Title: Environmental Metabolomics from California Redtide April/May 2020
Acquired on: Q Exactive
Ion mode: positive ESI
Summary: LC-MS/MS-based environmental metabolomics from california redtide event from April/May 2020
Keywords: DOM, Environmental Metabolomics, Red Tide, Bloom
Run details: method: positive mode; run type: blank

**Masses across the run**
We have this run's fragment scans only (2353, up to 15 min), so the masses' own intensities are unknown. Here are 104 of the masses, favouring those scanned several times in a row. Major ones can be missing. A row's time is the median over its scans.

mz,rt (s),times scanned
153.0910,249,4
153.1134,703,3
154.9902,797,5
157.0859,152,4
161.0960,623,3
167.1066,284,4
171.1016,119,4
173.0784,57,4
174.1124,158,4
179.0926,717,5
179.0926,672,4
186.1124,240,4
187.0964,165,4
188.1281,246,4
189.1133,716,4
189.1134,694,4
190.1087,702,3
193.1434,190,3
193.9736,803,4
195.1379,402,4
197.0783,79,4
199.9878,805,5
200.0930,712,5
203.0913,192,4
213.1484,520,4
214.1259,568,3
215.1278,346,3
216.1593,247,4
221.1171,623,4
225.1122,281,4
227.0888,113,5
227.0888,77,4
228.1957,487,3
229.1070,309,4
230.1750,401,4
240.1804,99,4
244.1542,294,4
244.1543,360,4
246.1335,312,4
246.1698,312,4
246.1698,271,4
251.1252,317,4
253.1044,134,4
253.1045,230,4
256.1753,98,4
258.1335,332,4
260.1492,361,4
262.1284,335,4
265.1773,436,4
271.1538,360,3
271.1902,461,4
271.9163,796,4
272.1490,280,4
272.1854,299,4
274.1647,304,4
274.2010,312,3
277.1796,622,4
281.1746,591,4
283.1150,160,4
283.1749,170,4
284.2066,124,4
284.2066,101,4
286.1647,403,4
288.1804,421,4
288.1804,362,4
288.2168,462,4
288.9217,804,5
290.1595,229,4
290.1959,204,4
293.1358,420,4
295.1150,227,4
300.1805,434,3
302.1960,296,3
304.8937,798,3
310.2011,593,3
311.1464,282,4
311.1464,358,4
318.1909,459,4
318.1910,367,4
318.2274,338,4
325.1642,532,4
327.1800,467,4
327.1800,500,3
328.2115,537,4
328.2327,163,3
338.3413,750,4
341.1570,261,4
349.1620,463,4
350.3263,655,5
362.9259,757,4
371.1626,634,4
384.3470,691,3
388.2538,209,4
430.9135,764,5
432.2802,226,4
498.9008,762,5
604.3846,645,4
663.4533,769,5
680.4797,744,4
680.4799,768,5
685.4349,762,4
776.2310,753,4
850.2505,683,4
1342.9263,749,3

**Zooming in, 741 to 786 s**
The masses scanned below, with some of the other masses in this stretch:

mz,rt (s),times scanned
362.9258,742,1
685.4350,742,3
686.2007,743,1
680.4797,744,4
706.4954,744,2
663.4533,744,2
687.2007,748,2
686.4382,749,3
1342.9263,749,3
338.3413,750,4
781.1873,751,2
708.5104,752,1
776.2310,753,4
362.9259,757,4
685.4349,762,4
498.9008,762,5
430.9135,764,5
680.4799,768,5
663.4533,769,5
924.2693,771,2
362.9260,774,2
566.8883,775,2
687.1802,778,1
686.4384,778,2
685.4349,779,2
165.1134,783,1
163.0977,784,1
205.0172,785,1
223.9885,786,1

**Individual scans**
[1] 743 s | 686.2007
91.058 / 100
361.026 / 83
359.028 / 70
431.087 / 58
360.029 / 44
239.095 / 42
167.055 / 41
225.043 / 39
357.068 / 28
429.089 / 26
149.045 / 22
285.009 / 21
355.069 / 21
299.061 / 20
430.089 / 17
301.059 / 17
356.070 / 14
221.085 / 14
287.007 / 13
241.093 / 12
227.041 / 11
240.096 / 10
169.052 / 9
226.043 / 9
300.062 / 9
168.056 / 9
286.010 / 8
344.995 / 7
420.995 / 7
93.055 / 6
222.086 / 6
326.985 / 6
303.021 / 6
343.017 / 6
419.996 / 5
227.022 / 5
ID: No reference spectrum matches. No confident formula. Fragments with one fitting formula: 168.056 C10H6N3+, 149.045 C5H9O5+, 93.055 C3H9O3+.

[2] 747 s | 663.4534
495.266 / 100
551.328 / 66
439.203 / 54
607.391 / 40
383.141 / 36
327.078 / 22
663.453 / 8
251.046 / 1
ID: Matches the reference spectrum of Tris(2,4-di-tert-butylphenyl)phosphate. Formula C42H63O4P, ion [M+H]+, structure CC(C)(C)c1ccc(OP(=O)(Oc2ccc(C(C)(C)C)cc2C(C)(C)C)Oc2ccc(C(C)(C)C)cc2C(C)(C)C)c(C(C)(C)C)c1.
Peaks: 383.141 C22H24O4P+ | 439.203 C26H32O4P+ | 495.266 C30H40O4P+ | 551.328 C34H48O4P+ | 607.391 C38H56O4P+ (C4H8 lost) | 663.453 C42H64O4P+ (precursor)

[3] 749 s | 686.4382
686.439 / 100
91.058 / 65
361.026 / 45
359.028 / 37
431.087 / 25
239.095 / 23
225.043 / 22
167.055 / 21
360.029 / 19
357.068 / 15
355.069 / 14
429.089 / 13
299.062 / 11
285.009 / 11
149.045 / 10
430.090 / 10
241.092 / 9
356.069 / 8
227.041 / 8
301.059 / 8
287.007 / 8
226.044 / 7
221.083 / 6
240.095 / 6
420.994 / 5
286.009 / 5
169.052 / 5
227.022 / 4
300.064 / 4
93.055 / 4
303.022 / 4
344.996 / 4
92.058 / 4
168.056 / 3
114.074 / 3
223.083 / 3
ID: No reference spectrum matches. No confident formula. Fragments with one fitting formula: 169.052 C9H5N4+, 149.045 C5H9O5+, 93.055 C3H9O3+.

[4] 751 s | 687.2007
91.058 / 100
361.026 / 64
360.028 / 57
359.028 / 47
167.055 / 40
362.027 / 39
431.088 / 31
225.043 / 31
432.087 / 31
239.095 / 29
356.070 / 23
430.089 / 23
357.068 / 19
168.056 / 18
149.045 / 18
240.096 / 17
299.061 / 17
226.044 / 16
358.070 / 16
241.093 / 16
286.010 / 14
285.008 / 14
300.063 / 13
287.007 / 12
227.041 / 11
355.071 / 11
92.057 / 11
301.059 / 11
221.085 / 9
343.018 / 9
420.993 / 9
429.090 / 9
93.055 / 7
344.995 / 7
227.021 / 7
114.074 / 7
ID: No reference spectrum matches. No confident formula. Fragments with one fitting formula: 149.045 C5H9O5+, 93.055 C3H9O3+.

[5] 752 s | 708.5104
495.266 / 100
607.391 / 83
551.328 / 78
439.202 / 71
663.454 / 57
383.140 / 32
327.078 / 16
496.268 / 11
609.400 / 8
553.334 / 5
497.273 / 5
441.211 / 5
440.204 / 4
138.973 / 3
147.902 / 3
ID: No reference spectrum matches. Ranked ion formulas (unconfirmed): C46H66N3O3+, score 0.10. Mass differences fit C2H7N to 663.454.

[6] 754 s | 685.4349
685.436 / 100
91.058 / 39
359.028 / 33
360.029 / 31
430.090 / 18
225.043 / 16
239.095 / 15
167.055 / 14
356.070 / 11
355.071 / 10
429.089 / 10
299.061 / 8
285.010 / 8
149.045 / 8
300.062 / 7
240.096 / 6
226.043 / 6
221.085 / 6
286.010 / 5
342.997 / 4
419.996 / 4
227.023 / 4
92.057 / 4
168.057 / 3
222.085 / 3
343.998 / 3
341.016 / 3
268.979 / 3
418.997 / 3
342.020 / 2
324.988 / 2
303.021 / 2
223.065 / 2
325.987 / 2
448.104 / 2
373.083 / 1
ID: Tentative composition C42H63NaO4P+. This ion alone may not settle the call.

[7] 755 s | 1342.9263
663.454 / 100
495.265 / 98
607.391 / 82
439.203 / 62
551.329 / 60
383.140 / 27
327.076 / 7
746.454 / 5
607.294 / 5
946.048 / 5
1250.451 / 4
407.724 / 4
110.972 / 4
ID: Appears at about the same time as scan 2, and together they fit one molecule, C42H63O4P, as [M+H]+ there and [2M+NH4]+ here. The ion is then C84H130NO8P2+.

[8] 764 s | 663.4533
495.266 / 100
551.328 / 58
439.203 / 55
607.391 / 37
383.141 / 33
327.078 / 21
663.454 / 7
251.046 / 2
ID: Neutral formula C42H63O4P ([M+H]+); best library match Tris(2,4-di-tert-butylphenyl)phosphate, SMILES CC(C)(C)c1ccc(OP(=O)(Oc2ccc(C(C)(C)C)cc2C(C)(C)C)Oc2ccc(C(C)(C)C)cc2C(C)(C)C)c(C(C)(C)C)c1.
Peaks: 383.141 C22H24O4P+ | 439.203 C26H32O4P+ | 495.266 C30H40O4P+ | 551.328 C34H48O4P+ | 607.391 C38H56O4P+ (C4H8 lost) | 663.454 C42H64O4P+ (precursor)

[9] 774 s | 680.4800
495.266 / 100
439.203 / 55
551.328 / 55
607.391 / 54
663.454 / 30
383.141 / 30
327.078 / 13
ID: Comes out with scan 8, and the two masses fit one molecule, C42H63O4P, as [M+H]+ there and [M+NH4]+ here. Likely Tris(2,4-di-tert-butylphenyl)phosphate, CC(C)(C)c1ccc(OP(=O)(Oc2ccc(C(C)(C)C)cc2C(C)(C)C)Oc2ccc(C(C)(C)C)cc2C(C)(C)C)c(C(C)(C)C)c1 (C42H63O4P, [M+NH4]+). (p = 0.84).
Peaks: 327.078 C18H16O4P+ | 383.141 C22H24O4P+ | 439.203 C26H32O4P+ | 495.266 C30H40O4P+ | 551.328 C34H48O4P+ | 607.391 C38H56O4P+ (C4H11N lost) | 663.454 C42H64O4P+ (NH3 lost)
Possible structures for C42H63O4P [M+NH4]+ (probability): Tris(2,4-di-tert-butylphenyl)phosphate, CC(C)(C)c1ccc(OP(=O)(Oc2ccc(C(C)(C)C)cc2C(C)(C)C)Oc2ccc(C(C)(C)C)cc2C(C)(C)C)c(C(C)(C)C)c1 (0.84) | none of these (0.16)

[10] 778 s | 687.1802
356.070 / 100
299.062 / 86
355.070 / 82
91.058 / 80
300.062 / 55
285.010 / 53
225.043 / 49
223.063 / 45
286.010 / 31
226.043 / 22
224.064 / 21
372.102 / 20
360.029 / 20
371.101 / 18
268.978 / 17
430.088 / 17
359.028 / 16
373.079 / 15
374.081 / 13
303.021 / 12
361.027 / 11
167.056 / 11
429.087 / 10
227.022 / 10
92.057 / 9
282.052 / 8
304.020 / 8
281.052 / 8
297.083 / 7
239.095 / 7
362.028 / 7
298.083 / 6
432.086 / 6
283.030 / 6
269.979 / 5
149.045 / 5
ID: Likely siloxane background ion. (p = 0.95)

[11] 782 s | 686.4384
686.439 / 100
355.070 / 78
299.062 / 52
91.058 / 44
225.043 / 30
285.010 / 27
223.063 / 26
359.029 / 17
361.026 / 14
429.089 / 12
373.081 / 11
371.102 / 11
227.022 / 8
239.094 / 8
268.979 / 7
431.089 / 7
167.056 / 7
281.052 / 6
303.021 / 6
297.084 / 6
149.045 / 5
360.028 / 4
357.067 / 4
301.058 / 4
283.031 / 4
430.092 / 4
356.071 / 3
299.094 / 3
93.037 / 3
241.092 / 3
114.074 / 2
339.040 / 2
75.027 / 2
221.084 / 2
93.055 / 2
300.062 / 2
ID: Likely siloxane background ion. (p = 0.95)

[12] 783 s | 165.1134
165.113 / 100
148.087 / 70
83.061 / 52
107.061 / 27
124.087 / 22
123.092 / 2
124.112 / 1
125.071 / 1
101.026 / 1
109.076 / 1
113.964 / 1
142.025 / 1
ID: The ion is C8H13N4+. (p = 1.00).
Peaks: 83.061 C4H7N2+ (C4H6N2 lost) | 107.061 C6H7N2+ (C2H6N2 lost) | 124.087 C6H10N3+ (C2H3N lost) | 148.087 C8H10N3+ (NH3 lost) | 165.113 C8H13N4+ (precursor)

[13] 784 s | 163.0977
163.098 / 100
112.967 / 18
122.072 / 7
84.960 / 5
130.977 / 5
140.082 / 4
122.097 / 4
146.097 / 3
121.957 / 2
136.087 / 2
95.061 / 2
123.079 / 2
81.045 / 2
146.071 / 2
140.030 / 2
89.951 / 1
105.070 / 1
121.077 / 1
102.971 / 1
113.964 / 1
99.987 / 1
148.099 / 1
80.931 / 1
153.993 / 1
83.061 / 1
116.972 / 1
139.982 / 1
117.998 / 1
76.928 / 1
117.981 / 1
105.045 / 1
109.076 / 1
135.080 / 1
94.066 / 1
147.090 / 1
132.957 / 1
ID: The ion is C8H11N4+.

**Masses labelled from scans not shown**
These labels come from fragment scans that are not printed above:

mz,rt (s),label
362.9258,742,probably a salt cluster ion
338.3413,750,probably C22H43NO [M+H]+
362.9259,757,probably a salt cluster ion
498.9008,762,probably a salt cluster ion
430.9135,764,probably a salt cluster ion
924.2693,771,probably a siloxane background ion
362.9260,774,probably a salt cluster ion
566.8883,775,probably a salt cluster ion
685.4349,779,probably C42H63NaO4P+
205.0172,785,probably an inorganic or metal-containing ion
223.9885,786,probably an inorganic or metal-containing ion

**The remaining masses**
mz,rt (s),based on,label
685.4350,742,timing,"probably [M+Na]+ of the molecule that gives 663.4533 (putatively Tris(2,4-di-tert-butylphenyl)phosphate), usually a lab contaminant"
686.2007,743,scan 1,unknown
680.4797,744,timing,"probably [M+NH4]+ of the molecule that gives 663.4533 (putatively Tris(2,4-di-tert-butylphenyl)phosphate), usually a lab contaminant"
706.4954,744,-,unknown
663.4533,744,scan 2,"putatively Tris(2,4-di-tert-butylphenyl)phosphate, C42H63O4P [M+H]+, usually a lab contaminant"
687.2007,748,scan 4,unknown
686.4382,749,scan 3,unknown
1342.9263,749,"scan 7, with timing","probably [2M+NH4]+ of the molecule that gives 663.4533 (putatively Tris(2,4-di-tert-butylphenyl)phosphate), usually a lab contaminant"
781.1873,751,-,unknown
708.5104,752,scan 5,unknown
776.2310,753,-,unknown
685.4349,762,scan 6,tentatively C42H63NaO4P+
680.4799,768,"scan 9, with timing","probably [M+NH4]+ of the molecule that gives 663.4533 (putatively Tris(2,4-di-tert-butylphenyl)phosphate), usually a lab contaminant"
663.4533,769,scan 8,"putatively Tris(2,4-di-tert-butylphenyl)phosphate, C42H63O4P [M+H]+, usually a lab contaminant"
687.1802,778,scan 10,probably a siloxane background ion
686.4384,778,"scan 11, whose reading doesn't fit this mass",unknown
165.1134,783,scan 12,C8H13N4+
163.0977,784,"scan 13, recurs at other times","probably C8H11N4+ (perhaps background, or a peak's tail)"

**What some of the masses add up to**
- At 744 s, 4 masses probably come from one molecule, putatively Tris(2,4-di-tert-butylphenyl)phosphate (C42H63O4P), usually a lab contaminant: 663.4533 [M+H]+, 685.4350 [M+Na]+, 680.4797 [M+NH4]+ and 1342.9263 [2M+NH4]+.
- At 769 s, 2 masses probably come from one molecule, putatively Tris(2,4-di-tert-butylphenyl)phosphate (C42H63O4P), usually a lab contaminant: 663.4533 [M+H]+ and 680.4799 [M+NH4]+.